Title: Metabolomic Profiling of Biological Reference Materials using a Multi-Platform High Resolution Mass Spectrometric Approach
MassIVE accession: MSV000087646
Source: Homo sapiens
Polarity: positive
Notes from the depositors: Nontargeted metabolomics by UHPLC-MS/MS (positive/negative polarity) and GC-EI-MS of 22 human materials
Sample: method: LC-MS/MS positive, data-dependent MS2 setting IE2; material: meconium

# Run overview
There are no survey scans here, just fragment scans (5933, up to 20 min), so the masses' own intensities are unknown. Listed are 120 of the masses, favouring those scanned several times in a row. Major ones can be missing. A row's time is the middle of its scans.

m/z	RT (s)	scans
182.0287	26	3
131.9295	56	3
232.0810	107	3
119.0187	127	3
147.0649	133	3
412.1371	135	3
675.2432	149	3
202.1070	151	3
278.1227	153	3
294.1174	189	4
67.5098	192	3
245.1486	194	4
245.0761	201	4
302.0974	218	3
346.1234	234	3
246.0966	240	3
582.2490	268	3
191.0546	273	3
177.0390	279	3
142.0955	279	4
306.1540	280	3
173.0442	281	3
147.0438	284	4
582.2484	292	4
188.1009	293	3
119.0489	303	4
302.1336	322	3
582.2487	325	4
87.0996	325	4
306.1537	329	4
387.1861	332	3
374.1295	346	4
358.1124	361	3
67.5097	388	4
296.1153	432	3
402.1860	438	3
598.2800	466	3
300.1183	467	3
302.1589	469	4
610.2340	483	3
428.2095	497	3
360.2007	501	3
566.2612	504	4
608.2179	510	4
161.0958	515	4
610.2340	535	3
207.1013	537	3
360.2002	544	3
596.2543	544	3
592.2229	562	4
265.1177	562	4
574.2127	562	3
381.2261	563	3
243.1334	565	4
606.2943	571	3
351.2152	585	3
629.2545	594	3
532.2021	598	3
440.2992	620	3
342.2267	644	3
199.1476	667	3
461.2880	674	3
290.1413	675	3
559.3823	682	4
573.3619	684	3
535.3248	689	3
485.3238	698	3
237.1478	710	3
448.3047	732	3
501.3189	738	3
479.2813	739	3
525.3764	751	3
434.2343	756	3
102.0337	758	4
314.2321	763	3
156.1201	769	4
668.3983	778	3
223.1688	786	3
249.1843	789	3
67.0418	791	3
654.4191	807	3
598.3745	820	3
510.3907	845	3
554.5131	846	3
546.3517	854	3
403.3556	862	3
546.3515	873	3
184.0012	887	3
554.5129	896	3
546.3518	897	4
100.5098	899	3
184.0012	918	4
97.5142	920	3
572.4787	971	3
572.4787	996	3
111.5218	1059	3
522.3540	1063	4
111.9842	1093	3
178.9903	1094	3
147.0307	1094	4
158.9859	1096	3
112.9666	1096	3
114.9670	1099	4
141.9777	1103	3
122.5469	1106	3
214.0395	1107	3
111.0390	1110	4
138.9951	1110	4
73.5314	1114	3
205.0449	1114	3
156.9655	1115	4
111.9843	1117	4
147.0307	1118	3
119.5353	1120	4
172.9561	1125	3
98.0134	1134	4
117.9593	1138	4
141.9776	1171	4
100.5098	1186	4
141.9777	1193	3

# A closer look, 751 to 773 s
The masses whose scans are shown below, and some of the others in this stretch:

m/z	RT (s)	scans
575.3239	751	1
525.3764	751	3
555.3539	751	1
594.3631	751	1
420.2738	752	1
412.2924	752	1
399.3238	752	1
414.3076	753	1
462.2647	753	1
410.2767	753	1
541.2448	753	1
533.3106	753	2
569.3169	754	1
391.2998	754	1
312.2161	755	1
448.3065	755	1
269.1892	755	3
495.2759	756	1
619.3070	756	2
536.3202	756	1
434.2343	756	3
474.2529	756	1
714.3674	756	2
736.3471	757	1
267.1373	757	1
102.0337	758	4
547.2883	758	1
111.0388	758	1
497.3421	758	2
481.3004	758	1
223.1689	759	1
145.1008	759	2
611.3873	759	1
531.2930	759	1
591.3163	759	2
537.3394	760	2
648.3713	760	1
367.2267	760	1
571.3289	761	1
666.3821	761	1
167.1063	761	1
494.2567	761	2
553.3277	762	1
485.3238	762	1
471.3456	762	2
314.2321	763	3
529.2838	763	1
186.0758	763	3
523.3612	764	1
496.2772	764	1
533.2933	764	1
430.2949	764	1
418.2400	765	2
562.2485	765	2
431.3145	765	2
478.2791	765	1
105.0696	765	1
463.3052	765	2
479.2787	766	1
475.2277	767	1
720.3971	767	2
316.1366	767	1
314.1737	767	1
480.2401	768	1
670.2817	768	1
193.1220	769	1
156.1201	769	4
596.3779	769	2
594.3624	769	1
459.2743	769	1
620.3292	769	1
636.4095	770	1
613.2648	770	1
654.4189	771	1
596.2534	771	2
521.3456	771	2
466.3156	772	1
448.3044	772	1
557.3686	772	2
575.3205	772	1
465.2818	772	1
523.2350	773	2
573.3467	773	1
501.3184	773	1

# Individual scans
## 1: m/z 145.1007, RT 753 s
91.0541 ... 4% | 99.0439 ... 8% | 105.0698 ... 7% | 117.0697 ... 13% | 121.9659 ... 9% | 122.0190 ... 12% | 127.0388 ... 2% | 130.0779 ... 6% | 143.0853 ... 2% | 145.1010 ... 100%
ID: Best ion formula, uncertain: C11H13+.

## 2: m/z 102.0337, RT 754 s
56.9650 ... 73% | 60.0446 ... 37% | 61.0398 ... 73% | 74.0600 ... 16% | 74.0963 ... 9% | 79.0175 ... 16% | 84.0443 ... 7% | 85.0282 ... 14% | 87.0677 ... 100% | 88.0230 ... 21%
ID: Not annotated.

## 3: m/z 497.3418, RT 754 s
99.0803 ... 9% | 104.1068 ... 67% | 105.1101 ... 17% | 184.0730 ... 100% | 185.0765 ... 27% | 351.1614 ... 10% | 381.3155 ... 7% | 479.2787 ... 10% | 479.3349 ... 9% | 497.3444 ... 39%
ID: Ion formula C24H51NO7P+; adduct and structure open. Class: Glycerophospholipids. What was isolated is the M+1 isotope of that ion.

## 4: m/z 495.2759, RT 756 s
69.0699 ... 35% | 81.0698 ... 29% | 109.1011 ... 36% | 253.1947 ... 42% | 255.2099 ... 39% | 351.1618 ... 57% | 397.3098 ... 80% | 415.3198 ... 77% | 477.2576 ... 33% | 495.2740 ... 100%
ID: Losses from the precursor: SO3 to 415.3198. Ranked ion formulas (unconfirmed): C27H43O6S+ 0.70. Under C27H43O6S+: peaks explained: 415.3198 C27H43O3+, 397.3098 C27H41O2+, 351.1618 C19H27O4S+, 255.2099 C19H27+, 253.1947 C19H25+, 109.1011 C8H13+, 81.0698 C6H9+, 69.0699 C5H9+.

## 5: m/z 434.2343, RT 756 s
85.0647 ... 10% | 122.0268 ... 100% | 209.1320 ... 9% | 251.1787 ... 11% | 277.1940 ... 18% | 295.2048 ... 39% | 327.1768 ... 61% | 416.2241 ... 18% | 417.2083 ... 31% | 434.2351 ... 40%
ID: Ion formula C24H36NO4S+; adduct and structure open.
Annotated peaks:
85.0647 C5H9O+
122.0268 C3H8NO2S+
209.1320 C16H17+
251.1787 C19H23+ (loss of C5H13NO4S)
277.1940 C21H25+
295.2048 C21H27O+ (loss of C3H9NO3S)
327.1768 C21H27OS+ (loss of C3H9NO3)
416.2241 C24H34NO3S+ (loss of H2O)
417.2083 C24H33O4S+ (loss of NH3)
434.2351 C24H36NO4S+ precursor

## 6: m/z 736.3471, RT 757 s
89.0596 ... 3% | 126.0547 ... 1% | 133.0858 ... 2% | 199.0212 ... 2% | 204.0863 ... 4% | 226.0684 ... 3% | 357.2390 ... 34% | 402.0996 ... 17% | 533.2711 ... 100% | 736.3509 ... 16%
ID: Best ion formula, uncertain: C35H55NNaO14+. Another ion of the same compound would help confirm this.
Annotated peaks:
357.2390 C21H34NaO3+
402.0996 C14H21NNaO11+
533.2711 C27H42NaO9+
736.3509 C35H55NNaO14+ precursor

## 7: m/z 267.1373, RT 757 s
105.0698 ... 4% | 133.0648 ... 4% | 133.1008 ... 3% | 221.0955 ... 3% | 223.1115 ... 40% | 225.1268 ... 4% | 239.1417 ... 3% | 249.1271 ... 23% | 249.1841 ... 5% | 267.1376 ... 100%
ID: Ion formula C18H19O2+; adduct and structure open.
Annotated peaks:
105.0698 C8H9+ (loss of C10H10O2)
133.0648 C9H9O+ (loss of C9H10O)
133.1008 C10H13+ (loss of C8H6O2)
221.0955 C16H13O+ (loss of C2H6O)
223.1115 C16H15O+ (loss of C2H4O)
225.1268 C16H17O+ (loss of C2H2O)
249.1271 C18H17O+ (loss of H2O)
267.1376 C18H19O2+ precursor

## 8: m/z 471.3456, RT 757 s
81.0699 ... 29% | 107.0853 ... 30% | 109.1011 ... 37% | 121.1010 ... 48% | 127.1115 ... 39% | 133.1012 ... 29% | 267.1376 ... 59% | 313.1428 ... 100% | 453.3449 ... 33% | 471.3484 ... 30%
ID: Ion C30H47O4+, likely [M+H]+ of C30H46O4; structure open.
Annotated peaks:
81.0699 C6H9+
107.0853 C8H11+
109.1011 C8H13+
121.1010 C9H13+
127.1115 C8H15O+
133.1012 C10H13+
471.3484 C30H47O4+ precursor

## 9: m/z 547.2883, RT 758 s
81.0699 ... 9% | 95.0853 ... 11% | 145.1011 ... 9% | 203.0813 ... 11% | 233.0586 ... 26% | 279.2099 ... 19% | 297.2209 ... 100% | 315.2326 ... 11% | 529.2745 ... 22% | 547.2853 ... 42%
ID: Best ion formula, uncertain: C30H43O9+.
Annotated peaks:
81.0699 C6H9+
95.0853 C7H11+
145.1011 C11H13+
233.0586 C16H9O2+
279.2099 C21H27+
297.2209 C21H29O+
315.2326 C21H31O2+
547.2853 C30H43O9+ precursor

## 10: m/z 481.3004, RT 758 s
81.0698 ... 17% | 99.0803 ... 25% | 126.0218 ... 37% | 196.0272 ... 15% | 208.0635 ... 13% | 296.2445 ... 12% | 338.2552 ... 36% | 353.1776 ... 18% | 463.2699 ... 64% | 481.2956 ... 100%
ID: By mass alone: 99.0803 C6H11O+, 81.0698 C6H9+.

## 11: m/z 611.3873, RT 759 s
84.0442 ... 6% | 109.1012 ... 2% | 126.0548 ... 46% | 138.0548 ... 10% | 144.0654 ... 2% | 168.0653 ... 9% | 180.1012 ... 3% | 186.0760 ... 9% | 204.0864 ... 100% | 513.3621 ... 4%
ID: Ion C32H55N2O9+, likely [M+NH4]+ of C32H51NO9; structure open.
Annotated peaks:
84.0442 C4H6NO+
126.0548 C6H8NO2+
138.0548 C7H8NO2+
168.0653 C8H10NO3+
186.0760 C8H12NO4+
204.0864 C8H14NO5+

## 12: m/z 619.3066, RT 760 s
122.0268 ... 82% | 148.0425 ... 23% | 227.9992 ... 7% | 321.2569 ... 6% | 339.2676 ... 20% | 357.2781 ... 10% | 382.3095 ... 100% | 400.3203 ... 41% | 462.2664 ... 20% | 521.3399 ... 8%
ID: Ranked ion formulas (unconfirmed): C29H51N2O8S2+ 0.10.

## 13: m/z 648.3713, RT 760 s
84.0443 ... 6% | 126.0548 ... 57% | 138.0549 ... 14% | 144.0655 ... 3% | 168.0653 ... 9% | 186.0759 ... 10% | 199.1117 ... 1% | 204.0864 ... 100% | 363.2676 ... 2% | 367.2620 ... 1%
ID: By mass alone: 168.0653 C8H10NO3+, 138.0549 C7H8NO2+, 126.0548 C6H8NO2+, 84.0443 C4H6NO+. Ranked ion formulas (unconfirmed): C35H54NO10+ 0.19.

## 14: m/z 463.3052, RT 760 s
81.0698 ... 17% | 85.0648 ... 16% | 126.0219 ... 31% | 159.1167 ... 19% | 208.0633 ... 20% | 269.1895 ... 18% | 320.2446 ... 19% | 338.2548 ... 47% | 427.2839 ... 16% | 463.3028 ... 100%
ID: Best ion formula, uncertain: C27H43O6+. Another ion of the same compound would help confirm this.
Annotated peaks:
81.0698 C6H9+
85.0648 C5H9O+
159.1167 C12H15+
269.1895 C19H25O+ (loss of C8H18O5)
427.2839 C27H39O4+ (loss of 2 H2O)
463.3028 C27H43O6+ precursor

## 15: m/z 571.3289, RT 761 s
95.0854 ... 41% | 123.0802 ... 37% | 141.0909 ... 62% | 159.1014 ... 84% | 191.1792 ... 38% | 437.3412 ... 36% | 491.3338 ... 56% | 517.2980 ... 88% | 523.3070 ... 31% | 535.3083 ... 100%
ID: Losses from the precursor: 2 H2O to 535.3083, 3 H2O to 517.2980. By mass alone: 159.1014 C8H15O3+, 141.0909 C8H13O2+, 123.0802 C8H11O+, 95.0854 C7H11+.

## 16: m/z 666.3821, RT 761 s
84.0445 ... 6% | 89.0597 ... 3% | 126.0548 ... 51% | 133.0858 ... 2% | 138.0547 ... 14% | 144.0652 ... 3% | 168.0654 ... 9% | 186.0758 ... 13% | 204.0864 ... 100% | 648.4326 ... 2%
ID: Best ion formula, uncertain: C35H56NO11+. Class: Steroids and steroid derivatives.
Annotated peaks:
84.0445 C4H6NO+
126.0548 C6H8NO2+
138.0547 C7H8NO2+
168.0654 C8H10NO3+
186.0758 C8H12NO4+
204.0864 C8H14NO5+

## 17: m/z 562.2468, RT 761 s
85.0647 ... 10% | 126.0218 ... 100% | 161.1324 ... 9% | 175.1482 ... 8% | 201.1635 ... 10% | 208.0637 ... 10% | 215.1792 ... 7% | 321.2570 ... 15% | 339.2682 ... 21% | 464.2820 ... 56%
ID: By mass alone: 161.1324 C12H17+, 85.0647 C5H9O+.

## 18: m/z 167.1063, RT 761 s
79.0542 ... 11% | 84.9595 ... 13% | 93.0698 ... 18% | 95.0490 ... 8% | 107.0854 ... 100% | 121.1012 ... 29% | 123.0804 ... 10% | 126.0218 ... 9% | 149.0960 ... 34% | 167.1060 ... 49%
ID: Ion formula C10H15O2+; adduct and structure open.
Annotated peaks:
79.0542 C6H7+ (loss of C4H8O2)
93.0698 C7H9+ (loss of C3H6O2)
95.0490 C6H7O+ (loss of C4H8O)
107.0854 C8H11+ (loss of C2H4O2)
121.1012 C9H13+ (loss of CH2O2)
123.0804 C8H11O+ (loss of C2H4O)
149.0960 C10H13O+ (loss of H2O)
167.1060 C10H15O2+ precursor

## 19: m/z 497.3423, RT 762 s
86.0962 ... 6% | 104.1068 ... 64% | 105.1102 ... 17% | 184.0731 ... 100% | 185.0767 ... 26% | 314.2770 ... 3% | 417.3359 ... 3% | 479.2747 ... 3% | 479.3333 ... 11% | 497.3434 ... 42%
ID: Ion formula C24H51NO7P+; adduct and structure open. Class: Glycerophospholipids. What was isolated is the M+1 isotope of that ion.

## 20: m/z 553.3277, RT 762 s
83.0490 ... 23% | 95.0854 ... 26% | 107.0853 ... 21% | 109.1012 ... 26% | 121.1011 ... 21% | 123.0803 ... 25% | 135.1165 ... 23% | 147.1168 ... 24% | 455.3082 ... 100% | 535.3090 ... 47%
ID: By mass alone: 147.1168 C11H15+, 135.1165 C10H15+, 123.0803 C8H11O+, 121.1011 C9H13+, 109.1012 C8H13+, 107.0853 C8H11+, 95.0854 C7H11+, 83.0490 C5H7O+.

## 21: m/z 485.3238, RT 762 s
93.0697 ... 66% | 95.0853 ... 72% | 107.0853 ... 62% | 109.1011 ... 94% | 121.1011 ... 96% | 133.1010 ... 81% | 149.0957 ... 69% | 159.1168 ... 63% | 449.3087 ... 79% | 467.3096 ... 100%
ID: Ion formula C30H45O5+; adduct and structure open.
Annotated peaks:
93.0697 C7H9+
95.0853 C7H11+
107.0853 C8H11+
109.1011 C8H13+
121.1011 C9H13+
133.1010 C10H13+
149.0957 C10H13O+
159.1168 C12H15+

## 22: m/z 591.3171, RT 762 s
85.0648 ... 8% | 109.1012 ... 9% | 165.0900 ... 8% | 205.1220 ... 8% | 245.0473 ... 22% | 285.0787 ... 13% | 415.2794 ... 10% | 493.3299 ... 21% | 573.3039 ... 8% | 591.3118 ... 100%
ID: By mass alone: 109.1012 C8H13+, 85.0648 C5H9O+.

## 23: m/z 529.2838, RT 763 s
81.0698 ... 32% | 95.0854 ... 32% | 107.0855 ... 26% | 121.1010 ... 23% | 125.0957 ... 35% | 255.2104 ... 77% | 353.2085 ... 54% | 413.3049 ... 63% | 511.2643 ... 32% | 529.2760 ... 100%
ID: By mass alone: 125.0957 C8H13O+, 121.1010 C9H13+, 107.0855 C8H11+, 95.0854 C7H11+, 81.0698 C6H9+.

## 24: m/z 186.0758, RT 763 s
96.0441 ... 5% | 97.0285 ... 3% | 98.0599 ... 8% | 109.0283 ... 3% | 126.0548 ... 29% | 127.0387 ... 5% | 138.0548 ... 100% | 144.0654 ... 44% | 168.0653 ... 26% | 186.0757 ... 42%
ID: Ion formula C8H12NO4+; adduct and structure open. Class: Organooxygen compounds.
Annotated peaks:
96.0441 C5H6NO+ (loss of C3H6O3)
98.0599 C5H8NO+ (loss of C3H4O3)
126.0548 C6H8NO2+ (loss of C2H4O2)
127.0387 C6H7O3+ (loss of C2H5NO)
138.0548 C7H8NO2+ (loss of CH4O2)
144.0654 C6H10NO3+ (loss of C2H2O)
168.0653 C8H10NO3+ (loss of H2O)
186.0757 C8H12NO4+ precursor

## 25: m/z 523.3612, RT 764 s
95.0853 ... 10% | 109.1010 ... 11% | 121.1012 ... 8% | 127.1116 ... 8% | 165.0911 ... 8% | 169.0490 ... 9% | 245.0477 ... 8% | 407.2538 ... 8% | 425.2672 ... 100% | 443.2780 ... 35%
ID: Best ion formula, uncertain: C30H51O7+.
Annotated peaks:
95.0853 C7H11+
109.1010 C8H13+
121.1012 C9H13+
127.1116 C8H15O+
165.0911 C10H13O2+
169.0490 C8H9O4+
425.2672 C27H37O4+
443.2780 C27H39O5+

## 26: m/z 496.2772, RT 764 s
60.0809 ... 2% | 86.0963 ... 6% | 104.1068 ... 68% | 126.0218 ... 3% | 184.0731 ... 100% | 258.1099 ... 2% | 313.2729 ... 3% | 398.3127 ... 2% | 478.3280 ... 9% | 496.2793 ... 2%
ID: By mass alone: 104.1068 C5H14NO+, 86.0963 C5H12N+. Commonly read as 104.1068 (choline), though other structures fit.

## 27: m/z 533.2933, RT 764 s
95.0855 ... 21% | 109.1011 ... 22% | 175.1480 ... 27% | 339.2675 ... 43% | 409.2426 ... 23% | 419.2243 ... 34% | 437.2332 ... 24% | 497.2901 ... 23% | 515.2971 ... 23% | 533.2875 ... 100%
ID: By mass alone: 109.1011 C8H13+, 95.0855 C7H11+.

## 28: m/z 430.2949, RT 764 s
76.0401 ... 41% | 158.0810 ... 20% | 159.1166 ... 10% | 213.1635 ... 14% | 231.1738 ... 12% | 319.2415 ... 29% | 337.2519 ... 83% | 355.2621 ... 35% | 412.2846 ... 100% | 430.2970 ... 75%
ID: Likely glycohyocholic acid, CC(CCC(=O)NCC(=O)O)C1CCC2C3C(O)C(O)C4CC(O)CCC4(C)C3CCC12C or a close isomer (C26H43NO6, [M+H-2H2O]+). Class: Steroids and steroid derivatives.
Annotated peaks:
76.0401 C2H6NO2+
158.0810 C7H12NO3+
159.1166 C12H15+
213.1635 C16H21+
231.1738 C16H23O+ (loss of C10H17NO3)
319.2415 C24H31+
337.2519 C24H33O+ (loss of C2H7NO3)
355.2621 C24H35O2+ (loss of C2H5NO2)
412.2846 C26H38NO3+ (loss of H2O)
430.2970 C26H40NO4+ precursor
Candidates for C26H43NO6 [M+H-2H2O]+, with the chance of each:
glycohyocholic acid, CC(CCC(=O)NCC(=O)O)C1CCC2C3C(O)C(O)C4CC(O)CCC4(C)C3CCC12C (0.42)
none of these (0.58)

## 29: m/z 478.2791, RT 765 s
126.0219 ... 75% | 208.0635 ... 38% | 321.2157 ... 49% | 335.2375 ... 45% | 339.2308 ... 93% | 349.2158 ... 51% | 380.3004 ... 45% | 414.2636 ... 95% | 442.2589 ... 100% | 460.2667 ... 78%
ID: Ion C26H40NO7+, likely [M+H]+ of C26H39NO7; structure open. Class: Steroids and steroid derivatives.
Annotated peaks:
335.2375 C24H31O+
339.2308 C23H31O2+ (loss of C3H9NO5)
349.2158 C24H29O2+
414.2636 C25H36NO4+ (loss of CH2O2 + H2O)
442.2589 C26H36NO5+ (loss of 2 H2O)

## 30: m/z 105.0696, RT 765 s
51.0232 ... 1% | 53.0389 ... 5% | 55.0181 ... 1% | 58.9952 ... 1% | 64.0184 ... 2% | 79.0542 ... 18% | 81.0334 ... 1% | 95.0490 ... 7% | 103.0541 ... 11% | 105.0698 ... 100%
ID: Ion formula C8H9+; adduct and structure open. May be an in-source fragment.
Annotated peaks:
51.0232 C4H3+ (loss of C4H6)
53.0389 C4H5+ (loss of C4H4)
79.0542 C6H7+ (loss of C2H2)
105.0698 C8H9+ precursor

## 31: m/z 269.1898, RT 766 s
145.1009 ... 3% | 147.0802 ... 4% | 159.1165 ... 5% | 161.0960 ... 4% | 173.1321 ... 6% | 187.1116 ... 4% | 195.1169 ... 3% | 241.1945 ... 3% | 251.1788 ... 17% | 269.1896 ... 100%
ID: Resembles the [M+H-H2O]+ spectrum of Dehydroepiandrosterone (CC12CCC3C(CC=C4CC(O)CCC43C)C1CCC2=O, m/z 271.2056); the precursor differs by -H2. That gives C19H25O+. Treat the relationship as a lead only.
Annotated peaks:
145.1009 C11H13+ (loss of C8H12O)
147.0802 C10H11O+ (loss of C9H14)
159.1165 C12H15+ (loss of C7H10O)
161.0960 C11H13O+ (loss of C8H12)
173.1321 C13H17+ (loss of C6H8O)
187.1116 C13H15O+ (loss of C6H10)
195.1169 C15H15+ (loss of C4H10O)
241.1945 C18H25+ (loss of CO)
251.1788 C19H23+ (loss of H2O)
269.1896 C19H25O+ precursor

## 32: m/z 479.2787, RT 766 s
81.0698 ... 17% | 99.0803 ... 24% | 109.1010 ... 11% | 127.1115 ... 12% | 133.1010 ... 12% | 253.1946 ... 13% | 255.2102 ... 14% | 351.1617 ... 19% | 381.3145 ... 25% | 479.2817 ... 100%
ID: By mass alone: 133.1010 C10H13+, 127.1115 C8H15O+, 109.1010 C8H13+, 99.0803 C6H11O+, 81.0698 C6H9+.

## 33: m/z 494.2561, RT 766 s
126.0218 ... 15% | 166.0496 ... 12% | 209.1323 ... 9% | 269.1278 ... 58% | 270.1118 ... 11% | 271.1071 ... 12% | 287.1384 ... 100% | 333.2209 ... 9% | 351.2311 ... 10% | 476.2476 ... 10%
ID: Ion formula C26H40NO6S+; adduct and structure open. Class: Steroids and steroid derivatives. This scan alone may not settle the call.
Annotated peaks:
126.0218 C2H8NO3S+
166.0496 C8H8NO3+
209.1323 C16H17+
270.1118 C16H16NO3+
333.2209 C24H29O+
351.2311 C24H31O2+
476.2476 C26H38NO5S+ (loss of H2O)

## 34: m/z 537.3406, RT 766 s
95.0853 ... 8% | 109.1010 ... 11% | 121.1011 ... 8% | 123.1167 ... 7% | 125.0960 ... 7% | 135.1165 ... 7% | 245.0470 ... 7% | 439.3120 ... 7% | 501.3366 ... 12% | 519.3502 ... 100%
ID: By mass alone: 135.1165 C10H15+, 125.0960 C8H13O+, 123.1167 C9H15+, 121.1011 C9H13+, 109.1010 C8H13+, 95.0853 C7H11+.

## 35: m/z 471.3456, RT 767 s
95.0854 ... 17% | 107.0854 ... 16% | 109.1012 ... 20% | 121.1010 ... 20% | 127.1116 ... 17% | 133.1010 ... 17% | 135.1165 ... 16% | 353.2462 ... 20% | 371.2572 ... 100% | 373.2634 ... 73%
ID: Ion formula C30H47O4+; adduct and structure open.
Annotated peaks:
95.0854 C7H11+
107.0854 C8H11+
109.1012 C8H13+
121.1010 C9H13+
127.1116 C8H15O+
133.1010 C10H13+
135.1165 C10H15+
353.2462 C24H33O2+ (loss of C6H14O2)
371.2572 C24H35O3+ (loss of C6H12O)

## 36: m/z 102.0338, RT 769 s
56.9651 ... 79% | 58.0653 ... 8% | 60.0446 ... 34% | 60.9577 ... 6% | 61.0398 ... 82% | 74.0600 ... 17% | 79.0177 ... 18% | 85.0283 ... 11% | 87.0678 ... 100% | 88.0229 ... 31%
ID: No confident match or formula.

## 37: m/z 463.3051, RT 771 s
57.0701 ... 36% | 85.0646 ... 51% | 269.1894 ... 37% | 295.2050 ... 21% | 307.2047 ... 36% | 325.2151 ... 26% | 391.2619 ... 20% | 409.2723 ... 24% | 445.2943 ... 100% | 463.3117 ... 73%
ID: Losses from the precursor: H2O to 445.2943. By mass alone: 85.0646 C5H9O+, 57.0701 C4H9+. Ranked ion formulas (unconfirmed): C28H39N4O2+ 0.38.

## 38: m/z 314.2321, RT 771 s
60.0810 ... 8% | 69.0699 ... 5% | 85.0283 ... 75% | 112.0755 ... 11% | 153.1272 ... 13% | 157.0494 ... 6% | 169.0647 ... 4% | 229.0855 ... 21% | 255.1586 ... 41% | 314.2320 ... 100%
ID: Fragments are those of a acylcarnitine. Mass fits CAR 10:1, C17H31NO4, as [M+H]+. Double-bond position and branching are not determined.
Annotated peaks:
60.0810 C3H10N+
69.0699 C5H9+
85.0283 C4H5O2+
112.0755 C6H10NO+
153.1272 C10H17O+ (loss of C7H15NO3)
157.0494 C7H9O4+ (loss of C10H23N)
255.1586 C14H23O4+ (loss of C3H9N)
314.2320 C17H32NO4+ precursor

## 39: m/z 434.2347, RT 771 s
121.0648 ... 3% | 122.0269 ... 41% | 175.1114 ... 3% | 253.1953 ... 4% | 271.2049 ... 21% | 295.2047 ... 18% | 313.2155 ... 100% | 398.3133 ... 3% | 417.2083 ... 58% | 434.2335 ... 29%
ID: Formula only (level 4): ion C24H36NO4S+; adduct uncertain.
Annotated peaks:
271.2049 C19H27O+ (loss of C5H9NO3S)
295.2047 C21H27O+ (loss of C3H9NO3S)
313.2155 C21H29O2+ (loss of C3H7NO2S)
417.2083 C24H33O4S+ (loss of NH3)
434.2335 C24H36NO4S+ precursor

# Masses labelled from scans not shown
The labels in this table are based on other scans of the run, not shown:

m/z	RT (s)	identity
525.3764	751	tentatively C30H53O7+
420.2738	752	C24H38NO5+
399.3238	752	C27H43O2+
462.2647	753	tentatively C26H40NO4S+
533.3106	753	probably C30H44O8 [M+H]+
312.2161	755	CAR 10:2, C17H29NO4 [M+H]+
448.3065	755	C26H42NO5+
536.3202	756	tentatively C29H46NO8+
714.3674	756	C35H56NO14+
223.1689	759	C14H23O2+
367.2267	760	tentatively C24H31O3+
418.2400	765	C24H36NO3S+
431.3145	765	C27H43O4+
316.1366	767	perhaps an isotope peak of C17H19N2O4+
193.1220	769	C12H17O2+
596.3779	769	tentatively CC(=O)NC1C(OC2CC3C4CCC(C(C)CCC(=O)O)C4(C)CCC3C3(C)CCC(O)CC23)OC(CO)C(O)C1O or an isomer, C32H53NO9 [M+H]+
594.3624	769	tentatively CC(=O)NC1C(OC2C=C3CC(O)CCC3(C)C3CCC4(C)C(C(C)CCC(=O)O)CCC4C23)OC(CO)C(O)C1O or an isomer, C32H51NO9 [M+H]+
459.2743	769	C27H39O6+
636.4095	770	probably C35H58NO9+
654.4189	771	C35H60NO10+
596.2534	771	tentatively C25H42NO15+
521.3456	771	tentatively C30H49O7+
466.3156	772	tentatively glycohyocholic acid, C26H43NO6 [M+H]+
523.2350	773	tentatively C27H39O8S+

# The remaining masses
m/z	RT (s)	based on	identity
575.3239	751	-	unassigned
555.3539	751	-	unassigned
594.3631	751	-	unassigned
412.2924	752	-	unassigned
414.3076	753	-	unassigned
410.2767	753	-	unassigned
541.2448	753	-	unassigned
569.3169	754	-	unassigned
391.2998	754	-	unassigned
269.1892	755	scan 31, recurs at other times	C19H25O+ (perhaps background, or a peak's tail)
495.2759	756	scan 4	unassigned
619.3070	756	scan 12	unassigned
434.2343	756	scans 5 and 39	C24H36NO4S+
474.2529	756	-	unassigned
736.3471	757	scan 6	tentatively C35H55NNaO14+
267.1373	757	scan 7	C18H19O2+
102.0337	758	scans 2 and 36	unassigned
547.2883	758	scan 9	tentatively C30H43O9+
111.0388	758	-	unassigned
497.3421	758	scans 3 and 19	perhaps an isotope peak of C24H51NO7P+
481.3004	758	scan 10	unassigned
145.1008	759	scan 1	tentatively C11H13+
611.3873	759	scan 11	probably C32H51NO9 [M+NH4]+
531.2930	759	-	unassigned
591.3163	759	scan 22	unassigned
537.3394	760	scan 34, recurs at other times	unassigned (perhaps background, or a peak's tail)
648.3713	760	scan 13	unassigned
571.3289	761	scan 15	unassigned
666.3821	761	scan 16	tentatively C35H56NO11+
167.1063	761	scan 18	C10H15O2+
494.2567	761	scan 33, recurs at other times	probably C26H40NO6S+ (perhaps background, or a peak's tail)
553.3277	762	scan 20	unassigned
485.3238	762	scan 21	C30H45O5+
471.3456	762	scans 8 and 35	probably C30H46O4 [M+H]+
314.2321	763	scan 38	CAR 10:1, C17H31NO4 [M+H]+
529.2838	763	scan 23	unassigned
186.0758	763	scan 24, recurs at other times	C8H12NO4+ (perhaps background, or a peak's tail)
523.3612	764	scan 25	tentatively C30H51O7+
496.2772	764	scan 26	unassigned
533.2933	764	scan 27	unassigned
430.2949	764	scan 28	likely glycohyocholic acid or an isomer, C26H43NO6 [M+H-2H2O]+
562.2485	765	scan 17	unassigned
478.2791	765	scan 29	probably C26H39NO7 [M+H]+
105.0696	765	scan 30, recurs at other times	C8H9+ (perhaps background, or a peak's tail)
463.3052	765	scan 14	tentatively C27H43O6+
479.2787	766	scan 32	unassigned
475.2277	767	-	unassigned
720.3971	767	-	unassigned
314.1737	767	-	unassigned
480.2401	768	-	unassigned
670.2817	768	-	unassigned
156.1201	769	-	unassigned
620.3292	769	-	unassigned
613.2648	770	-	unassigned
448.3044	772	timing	probably [M+H-H2O]+ of the molecule that gives 466.3156 (tentatively glycohyocholic acid)
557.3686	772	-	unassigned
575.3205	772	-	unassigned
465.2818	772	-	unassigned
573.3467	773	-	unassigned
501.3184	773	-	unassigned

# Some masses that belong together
- At 772 s, 2 masses probably come from one molecule, tentatively glycohyocholic acid (C26H43NO6): 466.3156 [M+H]+ and 448.3044 [M+H-H2O]+.